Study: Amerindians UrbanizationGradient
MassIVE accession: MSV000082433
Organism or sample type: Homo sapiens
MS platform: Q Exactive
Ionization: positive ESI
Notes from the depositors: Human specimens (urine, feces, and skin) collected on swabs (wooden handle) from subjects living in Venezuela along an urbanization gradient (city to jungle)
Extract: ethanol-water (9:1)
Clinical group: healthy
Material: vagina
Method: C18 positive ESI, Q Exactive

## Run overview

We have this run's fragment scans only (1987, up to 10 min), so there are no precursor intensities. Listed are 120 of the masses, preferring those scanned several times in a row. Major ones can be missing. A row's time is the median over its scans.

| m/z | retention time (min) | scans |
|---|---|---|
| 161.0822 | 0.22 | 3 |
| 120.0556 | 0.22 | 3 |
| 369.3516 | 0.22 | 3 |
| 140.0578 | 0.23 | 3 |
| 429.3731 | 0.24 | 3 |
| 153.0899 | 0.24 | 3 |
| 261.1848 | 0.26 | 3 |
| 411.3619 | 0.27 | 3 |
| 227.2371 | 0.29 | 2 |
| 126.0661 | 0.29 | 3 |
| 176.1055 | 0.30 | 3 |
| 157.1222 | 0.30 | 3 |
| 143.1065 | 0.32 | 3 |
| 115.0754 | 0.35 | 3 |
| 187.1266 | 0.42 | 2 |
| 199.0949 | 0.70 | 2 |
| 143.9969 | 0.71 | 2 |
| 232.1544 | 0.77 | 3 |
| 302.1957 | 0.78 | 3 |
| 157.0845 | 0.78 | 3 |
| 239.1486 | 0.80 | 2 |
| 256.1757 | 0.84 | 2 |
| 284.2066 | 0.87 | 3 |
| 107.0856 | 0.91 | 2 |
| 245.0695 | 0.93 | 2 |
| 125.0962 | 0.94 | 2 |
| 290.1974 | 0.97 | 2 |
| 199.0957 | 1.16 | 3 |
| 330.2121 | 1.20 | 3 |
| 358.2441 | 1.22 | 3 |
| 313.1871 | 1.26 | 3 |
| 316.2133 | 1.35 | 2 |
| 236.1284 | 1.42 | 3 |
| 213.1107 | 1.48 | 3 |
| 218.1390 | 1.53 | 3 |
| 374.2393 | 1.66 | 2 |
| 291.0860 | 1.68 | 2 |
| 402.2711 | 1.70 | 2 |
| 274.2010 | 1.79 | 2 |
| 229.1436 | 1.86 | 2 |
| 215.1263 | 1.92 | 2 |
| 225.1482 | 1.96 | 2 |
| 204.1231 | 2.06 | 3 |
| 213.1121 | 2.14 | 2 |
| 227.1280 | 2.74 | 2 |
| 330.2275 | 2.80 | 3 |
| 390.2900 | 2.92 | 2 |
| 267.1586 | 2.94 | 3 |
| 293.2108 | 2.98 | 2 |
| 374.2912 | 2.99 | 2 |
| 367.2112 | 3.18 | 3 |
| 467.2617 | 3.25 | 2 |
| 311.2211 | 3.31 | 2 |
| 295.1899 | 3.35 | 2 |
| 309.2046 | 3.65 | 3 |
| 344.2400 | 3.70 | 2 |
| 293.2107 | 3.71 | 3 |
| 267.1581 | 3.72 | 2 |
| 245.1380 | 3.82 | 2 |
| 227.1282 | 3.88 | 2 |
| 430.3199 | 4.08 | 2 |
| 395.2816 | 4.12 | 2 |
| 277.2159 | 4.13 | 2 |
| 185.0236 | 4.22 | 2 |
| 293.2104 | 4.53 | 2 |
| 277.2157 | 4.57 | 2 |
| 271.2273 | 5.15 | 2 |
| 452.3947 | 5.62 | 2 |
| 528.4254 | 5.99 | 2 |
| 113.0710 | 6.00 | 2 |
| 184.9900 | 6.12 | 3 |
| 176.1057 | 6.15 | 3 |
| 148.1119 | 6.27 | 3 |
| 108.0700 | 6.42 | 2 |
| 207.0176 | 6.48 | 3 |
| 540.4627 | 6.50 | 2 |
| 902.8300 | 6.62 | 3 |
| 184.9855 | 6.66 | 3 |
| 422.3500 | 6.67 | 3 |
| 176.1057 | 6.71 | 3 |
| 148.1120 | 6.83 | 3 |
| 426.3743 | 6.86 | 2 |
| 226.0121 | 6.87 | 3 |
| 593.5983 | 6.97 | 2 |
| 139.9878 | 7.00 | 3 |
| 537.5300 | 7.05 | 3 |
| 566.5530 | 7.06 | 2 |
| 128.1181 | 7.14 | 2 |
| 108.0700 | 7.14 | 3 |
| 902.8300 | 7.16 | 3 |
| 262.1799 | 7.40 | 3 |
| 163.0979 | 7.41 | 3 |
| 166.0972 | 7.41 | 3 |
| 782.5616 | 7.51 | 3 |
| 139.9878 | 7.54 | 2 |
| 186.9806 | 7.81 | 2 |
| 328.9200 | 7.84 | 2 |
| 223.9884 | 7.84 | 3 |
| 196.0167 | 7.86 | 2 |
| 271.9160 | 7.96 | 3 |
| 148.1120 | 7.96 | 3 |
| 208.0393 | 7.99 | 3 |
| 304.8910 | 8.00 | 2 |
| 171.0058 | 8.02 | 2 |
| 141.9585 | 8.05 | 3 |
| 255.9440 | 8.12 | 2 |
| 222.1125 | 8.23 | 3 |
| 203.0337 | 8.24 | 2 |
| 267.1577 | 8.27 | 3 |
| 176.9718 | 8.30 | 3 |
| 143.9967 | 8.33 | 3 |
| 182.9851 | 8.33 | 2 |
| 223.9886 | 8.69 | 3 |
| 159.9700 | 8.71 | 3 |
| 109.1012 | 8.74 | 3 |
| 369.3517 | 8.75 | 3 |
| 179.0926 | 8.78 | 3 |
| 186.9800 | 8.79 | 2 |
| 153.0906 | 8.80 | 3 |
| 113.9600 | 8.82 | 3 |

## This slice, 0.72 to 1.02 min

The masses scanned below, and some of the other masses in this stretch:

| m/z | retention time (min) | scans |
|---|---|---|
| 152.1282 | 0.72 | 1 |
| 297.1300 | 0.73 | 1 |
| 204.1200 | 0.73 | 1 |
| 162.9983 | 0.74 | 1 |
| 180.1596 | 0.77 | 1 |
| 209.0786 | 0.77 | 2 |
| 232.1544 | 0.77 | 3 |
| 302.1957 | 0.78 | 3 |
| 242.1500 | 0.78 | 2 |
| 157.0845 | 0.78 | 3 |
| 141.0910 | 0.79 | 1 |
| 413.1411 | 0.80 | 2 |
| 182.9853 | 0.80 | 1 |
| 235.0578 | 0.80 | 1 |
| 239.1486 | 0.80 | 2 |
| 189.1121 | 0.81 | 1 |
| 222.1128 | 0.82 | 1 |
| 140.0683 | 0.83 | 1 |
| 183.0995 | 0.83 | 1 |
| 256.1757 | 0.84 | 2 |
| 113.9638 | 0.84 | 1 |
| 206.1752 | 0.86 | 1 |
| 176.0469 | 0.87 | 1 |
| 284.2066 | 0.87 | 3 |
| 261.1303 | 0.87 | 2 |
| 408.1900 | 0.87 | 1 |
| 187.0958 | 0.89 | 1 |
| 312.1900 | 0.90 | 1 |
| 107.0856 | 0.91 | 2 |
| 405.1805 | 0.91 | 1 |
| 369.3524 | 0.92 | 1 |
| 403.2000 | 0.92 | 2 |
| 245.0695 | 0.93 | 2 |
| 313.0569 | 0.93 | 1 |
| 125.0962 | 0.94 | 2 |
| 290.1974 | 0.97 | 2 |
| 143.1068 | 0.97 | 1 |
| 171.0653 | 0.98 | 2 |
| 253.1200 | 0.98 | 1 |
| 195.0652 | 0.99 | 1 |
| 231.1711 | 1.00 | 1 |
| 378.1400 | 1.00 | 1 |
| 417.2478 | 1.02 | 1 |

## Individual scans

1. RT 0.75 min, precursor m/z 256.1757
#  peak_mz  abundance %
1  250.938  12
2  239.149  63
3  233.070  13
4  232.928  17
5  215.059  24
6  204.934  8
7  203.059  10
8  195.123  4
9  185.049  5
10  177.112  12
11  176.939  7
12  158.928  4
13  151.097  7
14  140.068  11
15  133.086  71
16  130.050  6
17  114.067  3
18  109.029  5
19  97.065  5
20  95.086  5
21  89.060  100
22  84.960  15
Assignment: [M+NH4]+ of C10H22O6; best candidate, uncertain: pentaethylene glycol, OCCOCCOCCOCCOCCO. Class: Organooxygen compounds.
Fragment ions: 89.060 C4H9O2+; 95.086 C7H11+; 97.065 C6H9O+; 109.029 C6H5O2+; 151.097 C6H15O4+; 177.112 C8H17O4+; 195.123 C8H19O5+ (loss of C2H7NO); 239.149 C10H23O6+ (loss of NH3)
Possible structures for C10H22O6 [M+NH4]+ (probability): pentaethylene glycol, OCCOCCOCCOCCOCCO (53%); not listed (47%)

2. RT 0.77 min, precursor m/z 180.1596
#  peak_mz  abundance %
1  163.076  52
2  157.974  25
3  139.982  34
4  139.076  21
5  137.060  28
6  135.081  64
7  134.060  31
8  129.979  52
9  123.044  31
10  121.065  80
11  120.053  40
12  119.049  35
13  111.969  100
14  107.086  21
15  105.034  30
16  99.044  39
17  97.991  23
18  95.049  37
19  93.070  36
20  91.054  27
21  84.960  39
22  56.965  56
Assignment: Ion formula probably C8H22NO3+. This ion alone may not settle the call. Much of the strong signal is not assigned to this ion.

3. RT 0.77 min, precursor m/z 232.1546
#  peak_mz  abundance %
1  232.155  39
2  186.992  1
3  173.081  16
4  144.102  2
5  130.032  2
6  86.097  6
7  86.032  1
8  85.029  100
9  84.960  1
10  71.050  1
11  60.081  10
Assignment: CAR 4:0, C11H22NO4, [M]+ (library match). Compound class: acylcarnitine.
Fragment ions: 60.081 C3H10N+; 71.050 C4H7O+; 85.029 C4H5O2+; 144.102 C7H14NO2+ (loss of C4H8O2); 173.081 C8H13O4+ (loss of C3H9N); 232.155 precursor

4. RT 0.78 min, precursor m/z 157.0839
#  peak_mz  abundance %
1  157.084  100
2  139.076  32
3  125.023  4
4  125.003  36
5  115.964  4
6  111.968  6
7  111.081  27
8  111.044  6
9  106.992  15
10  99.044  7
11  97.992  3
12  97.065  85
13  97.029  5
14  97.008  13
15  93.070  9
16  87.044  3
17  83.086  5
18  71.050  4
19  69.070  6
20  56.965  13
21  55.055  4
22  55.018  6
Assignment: Ion formula probably C6H14NaO3+. A better scan would help confirm this.

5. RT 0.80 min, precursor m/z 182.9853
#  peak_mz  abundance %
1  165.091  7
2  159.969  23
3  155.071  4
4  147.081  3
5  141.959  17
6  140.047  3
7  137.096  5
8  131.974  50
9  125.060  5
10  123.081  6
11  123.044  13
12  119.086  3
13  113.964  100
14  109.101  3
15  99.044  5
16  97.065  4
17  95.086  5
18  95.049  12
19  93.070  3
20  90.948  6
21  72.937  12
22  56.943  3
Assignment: Likely iron adduct ion: FeC5H7N2O2+. A better scan would help confirm this.

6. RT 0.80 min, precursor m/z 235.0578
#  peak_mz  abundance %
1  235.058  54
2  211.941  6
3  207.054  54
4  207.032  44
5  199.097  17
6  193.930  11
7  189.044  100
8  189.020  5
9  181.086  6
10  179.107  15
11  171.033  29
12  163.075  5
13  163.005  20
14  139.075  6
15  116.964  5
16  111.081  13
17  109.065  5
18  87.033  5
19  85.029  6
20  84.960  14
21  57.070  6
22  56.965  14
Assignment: Ion formula probably C10H12NaO5+. A better scan would help confirm this. Much of the strong signal is not assigned to this ion.

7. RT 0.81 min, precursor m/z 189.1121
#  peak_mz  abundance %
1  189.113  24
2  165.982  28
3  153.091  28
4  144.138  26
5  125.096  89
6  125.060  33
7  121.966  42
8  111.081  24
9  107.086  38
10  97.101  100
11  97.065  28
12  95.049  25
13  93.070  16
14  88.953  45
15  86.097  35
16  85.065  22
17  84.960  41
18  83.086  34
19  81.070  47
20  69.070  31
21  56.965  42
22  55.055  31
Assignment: Precursor loses 2 H2O to 153.091, CH2O2 + H2O to 125.096. Low-mass fragments fit 111.081 C7H11O+, 97.101 C7H13+, 86.097 C5H12N+, 85.065 C5H9O+, 83.086 C6H11+, 81.070 C6H9+, 69.070 C5H9+, 55.055 C4H7+. Formula: undetermined. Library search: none.

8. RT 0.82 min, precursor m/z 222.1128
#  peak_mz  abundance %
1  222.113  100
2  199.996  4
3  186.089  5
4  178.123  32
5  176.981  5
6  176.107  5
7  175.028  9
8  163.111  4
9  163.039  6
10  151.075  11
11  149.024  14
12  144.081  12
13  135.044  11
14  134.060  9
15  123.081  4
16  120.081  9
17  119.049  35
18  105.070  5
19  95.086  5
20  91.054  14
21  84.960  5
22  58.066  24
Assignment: Likely formula C12H15NO3 ([M+H]+, ion C12H16NO3+).
Fragment ions: 58.066 C3H8N+; 91.054 C7H7+; 95.086 C7H11+; 105.070 C8H9+; 119.049 C8H7O+; 120.081 C8H10N+; 123.081 C8H11O+ (loss of C4H5NO2); 134.060 C8H8NO+ (loss of C4H8O2); 135.044 C8H7O2+ (loss of C4H9NO); 144.081 C10H10N+ (loss of C2H6O3); 149.024 C8H5O3+ (loss of C4H11N); 151.075 C9H11O2+ (loss of C3H5NO); 163.039 C9H7O3+ (loss of C3H9N); 163.111 C11H15O+ (loss of CHNO2); 176.107 C11H14NO+ (loss of CH2O2); 178.123 C11H16NO+ (loss of CO2); 222.113 precursor

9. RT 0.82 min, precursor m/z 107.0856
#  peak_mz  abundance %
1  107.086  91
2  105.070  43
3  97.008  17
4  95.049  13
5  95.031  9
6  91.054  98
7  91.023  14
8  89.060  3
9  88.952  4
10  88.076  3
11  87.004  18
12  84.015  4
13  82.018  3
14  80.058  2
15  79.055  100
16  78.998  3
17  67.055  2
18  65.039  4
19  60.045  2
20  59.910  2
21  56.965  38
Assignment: The ion is C8H11+.
Fragment ions: 65.039 C5H5+ (loss of C3H6); 79.055 C6H7+ (loss of C2H4); 91.054 C7H7+ (loss of CH4); 107.086 precursor

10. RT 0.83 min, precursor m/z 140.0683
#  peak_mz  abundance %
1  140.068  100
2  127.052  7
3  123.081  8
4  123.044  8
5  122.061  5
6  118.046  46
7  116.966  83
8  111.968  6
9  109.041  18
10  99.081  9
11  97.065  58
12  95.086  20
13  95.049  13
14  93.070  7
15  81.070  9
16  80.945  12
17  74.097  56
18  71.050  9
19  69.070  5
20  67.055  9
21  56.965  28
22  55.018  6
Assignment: The ion is C5H11NNaO2+. This ion alone may not settle the call. Much of the strong signal is not assigned to this ion.

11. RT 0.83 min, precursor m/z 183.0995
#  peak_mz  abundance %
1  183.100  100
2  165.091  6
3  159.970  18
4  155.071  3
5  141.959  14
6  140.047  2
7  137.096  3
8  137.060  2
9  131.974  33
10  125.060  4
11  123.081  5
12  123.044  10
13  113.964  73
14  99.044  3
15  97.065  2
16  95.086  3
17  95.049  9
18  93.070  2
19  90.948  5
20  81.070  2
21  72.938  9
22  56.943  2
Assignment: Ion formula probably C6H11N6O+. A better scan would help confirm this. Much of the strong signal is not assigned to this ion.

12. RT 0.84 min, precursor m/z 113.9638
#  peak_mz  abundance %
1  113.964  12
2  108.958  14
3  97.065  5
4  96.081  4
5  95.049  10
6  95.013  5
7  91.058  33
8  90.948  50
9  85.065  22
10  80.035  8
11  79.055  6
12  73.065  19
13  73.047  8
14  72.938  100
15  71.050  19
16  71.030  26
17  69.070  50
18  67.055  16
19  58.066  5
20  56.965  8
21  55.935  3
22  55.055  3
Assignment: Likely iron adduct ion: FeC2H4NO+. A better scan would help confirm this.

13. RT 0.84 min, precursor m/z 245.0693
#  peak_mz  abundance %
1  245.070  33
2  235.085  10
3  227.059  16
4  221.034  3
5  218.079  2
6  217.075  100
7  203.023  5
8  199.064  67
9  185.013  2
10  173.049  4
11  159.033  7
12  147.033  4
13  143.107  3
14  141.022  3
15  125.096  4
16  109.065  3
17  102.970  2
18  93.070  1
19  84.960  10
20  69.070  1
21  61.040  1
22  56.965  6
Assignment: Likely metal adduct ion.

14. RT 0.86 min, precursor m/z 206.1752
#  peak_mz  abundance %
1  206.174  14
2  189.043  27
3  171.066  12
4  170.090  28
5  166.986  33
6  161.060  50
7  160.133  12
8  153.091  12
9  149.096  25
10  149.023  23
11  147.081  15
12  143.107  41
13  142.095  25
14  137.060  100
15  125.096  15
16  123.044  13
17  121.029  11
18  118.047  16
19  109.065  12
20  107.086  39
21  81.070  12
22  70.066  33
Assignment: Ion formula probably C10H24NO3+.

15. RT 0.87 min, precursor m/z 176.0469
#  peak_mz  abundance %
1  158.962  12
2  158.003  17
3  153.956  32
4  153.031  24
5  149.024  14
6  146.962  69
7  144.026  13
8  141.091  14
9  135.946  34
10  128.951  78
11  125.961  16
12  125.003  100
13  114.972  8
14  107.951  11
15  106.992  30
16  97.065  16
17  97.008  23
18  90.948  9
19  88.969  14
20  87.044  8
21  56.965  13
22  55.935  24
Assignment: Low-mass fragments fit 97.065 C6H9O+, 87.044 C4H7O2+. Formula: undetermined. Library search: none.

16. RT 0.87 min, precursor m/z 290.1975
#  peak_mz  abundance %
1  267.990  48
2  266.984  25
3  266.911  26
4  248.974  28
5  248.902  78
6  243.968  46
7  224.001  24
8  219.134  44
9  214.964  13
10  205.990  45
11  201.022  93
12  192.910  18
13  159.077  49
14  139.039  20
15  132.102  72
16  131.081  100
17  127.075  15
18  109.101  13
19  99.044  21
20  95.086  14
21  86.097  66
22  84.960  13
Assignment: Ion formula probably C14H28NO5+. A better scan would help confirm this. Much of the strong signal is not assigned to this ion.

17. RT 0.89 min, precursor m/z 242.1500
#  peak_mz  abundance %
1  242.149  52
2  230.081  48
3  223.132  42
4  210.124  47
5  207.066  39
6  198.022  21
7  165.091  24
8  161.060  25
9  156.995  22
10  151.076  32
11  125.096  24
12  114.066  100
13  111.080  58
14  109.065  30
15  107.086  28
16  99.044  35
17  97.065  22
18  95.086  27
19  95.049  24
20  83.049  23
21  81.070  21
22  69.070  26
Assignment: Likely formula C11H19N3O3 ([M+H]+, ion C11H20N3O3+). A better scan would help confirm this.
Fragment ions: 69.070 C5H9+; 81.070 C6H9+; 83.049 C5H7O+; 95.049 C6H7O+; 95.086 C7H11+; 97.065 C6H9O+; 99.044 C5H7O2+; 107.086 C8H11+; 109.065 C7H9O+; 111.080 C7H11O+; 114.066 C4H8N3O+; 125.096 C8H13O+; 151.076 C9H11O2+ (loss of C2H9N3O); 165.091 C10H13O2+ (loss of CH7N3O); 210.124 C10H16N3O2+ (loss of CH4O); 223.132 C11H17N3O2+•; 242.149 precursor

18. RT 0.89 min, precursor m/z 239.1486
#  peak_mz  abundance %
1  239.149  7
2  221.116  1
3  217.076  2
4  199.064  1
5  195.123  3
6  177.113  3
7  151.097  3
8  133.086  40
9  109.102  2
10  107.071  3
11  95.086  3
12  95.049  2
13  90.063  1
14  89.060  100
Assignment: Appears at about the same time as scan 1, and the two masses fit one molecule, C10H22O6, as [M+NH4]+ there and [M+H]+ here. That would make the ion C10H23O6+.
Fragment ions: 89.060 C4H9O2+; 239.149 precursor

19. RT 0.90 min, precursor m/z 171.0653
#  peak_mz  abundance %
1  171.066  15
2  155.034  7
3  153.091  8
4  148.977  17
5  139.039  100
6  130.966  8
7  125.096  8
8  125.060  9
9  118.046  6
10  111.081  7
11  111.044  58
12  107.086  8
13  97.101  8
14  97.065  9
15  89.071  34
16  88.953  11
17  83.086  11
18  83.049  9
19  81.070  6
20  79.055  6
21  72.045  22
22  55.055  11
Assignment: Likely formula C8H10O4 ([M+H]+, ion C8H11O4+).
Fragment ions: 55.055 C4H7+; 79.055 C6H7+ (loss of C2H4O4); 81.070 C6H9+ (loss of C2H2O4); 83.049 C5H7O+ (loss of C3H4O3); 83.086 C6H11+ (loss of C2O4); 97.065 C6H9O+ (loss of C2H2O3); 111.044 C6H7O2+ (loss of C2H4O2); 125.060 C7H9O2+ (loss of CH2O2); 139.039 C7H7O3+ (loss of CH4O); 155.034 C7H7O4+ (loss of CH4); 171.066 precursor

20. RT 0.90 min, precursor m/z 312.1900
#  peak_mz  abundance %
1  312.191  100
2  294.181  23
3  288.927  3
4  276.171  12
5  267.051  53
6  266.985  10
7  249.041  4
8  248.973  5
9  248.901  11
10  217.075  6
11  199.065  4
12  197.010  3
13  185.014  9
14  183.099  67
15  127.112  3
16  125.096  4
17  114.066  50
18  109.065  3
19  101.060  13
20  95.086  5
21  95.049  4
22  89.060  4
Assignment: Tentatively Val-pro-pro, CC(C)C(N)C(=O)N1CCCC1C(=O)N1CCCC1C(=O)O or a related isomer (C15H25N3O4, [M+H]+). A better scan would help confirm this.
Fragment ions: 95.049 C6H7O+; 95.086 C7H11+; 101.060 C5H9O2+; 109.065 C7H9O+; 114.066 C4H8N3O+; 125.096 C8H13O+; 127.112 C8H15O+; 183.099 C8H13N3O2+•; 276.171 C15H22N3O2+ (loss of 2 H2O); 294.181 C15H24N3O3+ (loss of H2O); 312.191 precursor
Possible structures for C15H25N3O4 [M+H]+ (probability): Val-pro-pro, CC(C)C(N)C(=O)N1CCCC1C(=O)N1CCCC1C(=O)O (31%); Pro-Val-Pro, CC(C)C(NC(=O)C1CCCN1)C(=O)N1CCCC1C(=O)O (3%); not listed (66%)

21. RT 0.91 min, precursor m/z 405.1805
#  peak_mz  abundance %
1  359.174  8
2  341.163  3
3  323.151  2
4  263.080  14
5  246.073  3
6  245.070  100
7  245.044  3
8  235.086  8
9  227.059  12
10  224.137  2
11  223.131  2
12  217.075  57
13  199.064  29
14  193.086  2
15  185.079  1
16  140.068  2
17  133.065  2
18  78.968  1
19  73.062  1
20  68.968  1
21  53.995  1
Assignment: Formula candidates: C16H29N4O6S+ 0.22. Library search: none.

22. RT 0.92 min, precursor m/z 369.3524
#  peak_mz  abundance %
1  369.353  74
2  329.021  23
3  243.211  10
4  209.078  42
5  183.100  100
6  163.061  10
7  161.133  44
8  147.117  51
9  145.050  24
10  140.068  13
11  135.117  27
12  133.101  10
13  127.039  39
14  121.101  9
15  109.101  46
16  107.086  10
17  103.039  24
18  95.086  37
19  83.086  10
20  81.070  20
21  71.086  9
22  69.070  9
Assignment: Ion formula probably C27H45+.

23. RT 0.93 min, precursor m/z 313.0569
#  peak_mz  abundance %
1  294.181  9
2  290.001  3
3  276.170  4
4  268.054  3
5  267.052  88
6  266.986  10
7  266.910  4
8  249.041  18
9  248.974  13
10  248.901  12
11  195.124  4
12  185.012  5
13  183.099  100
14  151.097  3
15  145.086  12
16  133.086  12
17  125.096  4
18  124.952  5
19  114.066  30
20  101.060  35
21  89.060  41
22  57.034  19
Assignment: Precursor loses CH2O2 to 267.052, CH2O2 + H2O to 249.041. Low-mass fragments fit 89.060 C4H9O2+, 57.034 C3H5O+. Formula: undetermined. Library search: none.

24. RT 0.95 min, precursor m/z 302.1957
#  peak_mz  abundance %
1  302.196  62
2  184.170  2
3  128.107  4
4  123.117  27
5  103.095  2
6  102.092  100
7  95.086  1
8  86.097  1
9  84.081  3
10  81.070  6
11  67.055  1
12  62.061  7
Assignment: [M+H]+ of C15H27NO5; best candidate, uncertain: CC1(C)CC(OC(=O)CCC(=O)O)CC(C)(C)N1CCO.
Fragment ions: 62.061 C2H8NO+; 81.070 C6H9+; 102.092 C5H12NO+; 123.117 C9H15+; 302.196 precursor
Possible structures for C15H27NO5 [M+H]+ (probability): CC1(C)CC(OC(=O)CCC(=O)O)CC(C)(C)N1CCO (66%); CC1(C)CC(O)CC(C)(C)N1CCOC(=O)CCC(=O)O (5%); CCON1C(C)(C)CC(OC(=O)CCC(=O)O)CC1(C)C (4%); CC(O)N1C(C)(C)CC(OC(=O)CCC(=O)O)CC1(C)C (3%); not listed (22%)

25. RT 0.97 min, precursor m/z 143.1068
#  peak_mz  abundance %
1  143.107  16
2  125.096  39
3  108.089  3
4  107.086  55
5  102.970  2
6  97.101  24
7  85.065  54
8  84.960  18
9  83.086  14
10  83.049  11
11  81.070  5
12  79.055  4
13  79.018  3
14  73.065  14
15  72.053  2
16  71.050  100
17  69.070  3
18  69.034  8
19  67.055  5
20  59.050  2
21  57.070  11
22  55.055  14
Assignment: The ion is C8H15O2+.
Fragment ions: 55.055 C4H7+ (loss of C4H8O2); 57.070 C4H9+ (loss of C4H6O2); 67.055 C5H7+ (loss of C3H8O2); 69.034 C4H5O+ (loss of C4H10O); 71.050 C4H7O+ (loss of C4H8O); 73.065 C4H9O+ (loss of C4H6O); 81.070 C6H9+ (loss of C2H6O2); 83.049 C5H7O+ (loss of C3H8O); 83.086 C6H11+ (loss of C2H4O2); 85.065 C5H9O+ (loss of C3H6O); 97.101 C7H13+ (loss of CH2O2); 107.086 C8H11+ (loss of 2 H2O); 125.096 C8H13O+ (loss of H2O); 143.107 precursor

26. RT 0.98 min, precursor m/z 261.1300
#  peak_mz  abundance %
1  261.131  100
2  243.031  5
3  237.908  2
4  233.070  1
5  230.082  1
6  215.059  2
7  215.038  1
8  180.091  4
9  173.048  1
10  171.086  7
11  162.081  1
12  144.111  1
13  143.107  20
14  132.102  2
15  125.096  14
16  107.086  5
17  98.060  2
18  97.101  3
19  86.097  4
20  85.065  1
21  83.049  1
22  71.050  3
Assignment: This mass peaks at the same time as that of scan 1, and together they fit one molecule, C10H22O6, as [M+NH4]+ there and [M+Na]+ here. Without that clue: Low-mass fragments fit 107.086 C8H11+, 97.101 C7H13+, 83.049 C5H7O+, 71.050 C4H7O+. Formula: undetermined. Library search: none.

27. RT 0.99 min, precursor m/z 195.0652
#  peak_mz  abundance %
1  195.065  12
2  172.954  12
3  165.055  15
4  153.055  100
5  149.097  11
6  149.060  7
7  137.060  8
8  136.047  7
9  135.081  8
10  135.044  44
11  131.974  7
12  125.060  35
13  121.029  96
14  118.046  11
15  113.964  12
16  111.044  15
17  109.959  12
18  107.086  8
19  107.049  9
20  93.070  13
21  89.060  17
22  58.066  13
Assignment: Ion formula probably C10H11O4+.
Fragment ions: 93.070 C7H9+; 107.049 C7H7O+ (loss of C3H4O3); 107.086 C8H11+ (loss of C2O4); 111.044 C6H7O2+ (loss of C4H4O2); 121.029 C7H5O2+ (loss of C3H6O2); 125.060 C7H9O2+ (loss of C3H2O2); 135.044 C8H7O2+ (loss of C2H4O2); 137.060 C8H9O2+ (loss of C2H2O2); 149.060 C9H9O2+ (loss of CH2O2); 153.055 C8H9O3+ (loss of C2H2O); 165.055 C9H9O3+ (loss of CH2O); 195.065 precursor

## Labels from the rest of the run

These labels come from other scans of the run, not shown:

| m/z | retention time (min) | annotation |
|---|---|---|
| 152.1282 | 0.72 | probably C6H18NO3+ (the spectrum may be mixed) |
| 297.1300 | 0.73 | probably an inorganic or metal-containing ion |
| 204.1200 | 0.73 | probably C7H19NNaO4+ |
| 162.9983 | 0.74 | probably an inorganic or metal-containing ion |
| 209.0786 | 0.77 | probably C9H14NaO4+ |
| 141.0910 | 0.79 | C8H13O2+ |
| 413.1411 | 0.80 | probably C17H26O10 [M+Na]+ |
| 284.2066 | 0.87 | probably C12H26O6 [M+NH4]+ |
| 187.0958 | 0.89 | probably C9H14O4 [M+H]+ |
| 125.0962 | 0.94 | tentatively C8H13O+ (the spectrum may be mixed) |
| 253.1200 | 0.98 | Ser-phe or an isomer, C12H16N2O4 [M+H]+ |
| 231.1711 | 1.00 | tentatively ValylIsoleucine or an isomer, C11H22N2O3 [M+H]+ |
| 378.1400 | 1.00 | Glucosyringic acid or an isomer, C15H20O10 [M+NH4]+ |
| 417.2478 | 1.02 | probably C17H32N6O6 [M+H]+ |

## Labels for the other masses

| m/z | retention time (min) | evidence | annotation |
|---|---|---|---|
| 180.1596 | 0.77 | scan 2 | tentatively C8H22NO3+ (the spectrum may be mixed) |
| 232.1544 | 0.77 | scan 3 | putatively CAR 4:0, C11H22NO4 [M]+ |
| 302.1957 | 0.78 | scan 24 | tentatively CC1(C)CC(OC(=O)CCC(=O)O)CC(C)(C)N1CCO, C15H27NO5 [M+H]+, usually a lab contaminant |
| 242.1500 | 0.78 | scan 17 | probably C11H19N3O3 [M+H]+ |
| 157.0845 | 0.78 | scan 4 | tentatively C6H14NaO3+ |
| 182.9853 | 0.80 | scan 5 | probably an iron adduct ion |
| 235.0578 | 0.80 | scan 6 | tentatively C10H12NaO5+ (the spectrum may be mixed) |
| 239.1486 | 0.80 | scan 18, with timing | probably [M+H]+ of the molecule that gives 256.1757 (tentatively pentaethylene glycol), usually a lab contaminant |
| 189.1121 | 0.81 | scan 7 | unassigned |
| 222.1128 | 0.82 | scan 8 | probably C12H15NO3 [M+H]+ |
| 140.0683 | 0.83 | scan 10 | probably C5H11NNaO2+ (the spectrum may be mixed) |
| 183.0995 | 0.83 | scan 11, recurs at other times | tentatively C6H11N6O+ (the spectrum may be mixed) (perhaps background, or a peak's tail) |
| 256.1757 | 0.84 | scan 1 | tentatively pentaethylene glycol, C10H22O6 [M+NH4]+, usually a lab contaminant |
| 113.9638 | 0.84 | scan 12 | probably an iron adduct ion |
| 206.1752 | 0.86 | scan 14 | tentatively C10H24NO3+ |
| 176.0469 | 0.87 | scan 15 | unassigned |
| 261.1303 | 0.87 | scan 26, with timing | probably [M+Na]+ of the molecule that gives 256.1757 (tentatively pentaethylene glycol), usually a lab contaminant |
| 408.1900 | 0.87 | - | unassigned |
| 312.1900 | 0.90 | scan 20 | tentatively Val-pro-pro or an isomer, C15H25N3O4 [M+H]+ |
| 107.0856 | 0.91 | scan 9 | C8H11+ |
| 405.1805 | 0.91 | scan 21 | unassigned |
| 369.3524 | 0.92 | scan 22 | tentatively C27H45+ |
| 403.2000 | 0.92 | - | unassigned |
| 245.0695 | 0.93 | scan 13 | probably a metal adduct ion |
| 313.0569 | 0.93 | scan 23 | unassigned |
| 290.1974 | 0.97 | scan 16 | tentatively C14H28NO5+ (the spectrum may be mixed) |
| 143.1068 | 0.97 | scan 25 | C8H15O2+ |
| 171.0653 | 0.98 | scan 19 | probably C8H10O4 [M+H]+ |
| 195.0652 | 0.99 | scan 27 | tentatively C10H11O4+ |

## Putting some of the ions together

- At 0.84 min, 3 masses probably come from one molecule, tentatively pentaethylene glycol (C10H22O6), usually a lab contaminant: 256.1757 [M+NH4]+, 239.1486 [M+H]+ and 261.1303 [M+Na]+.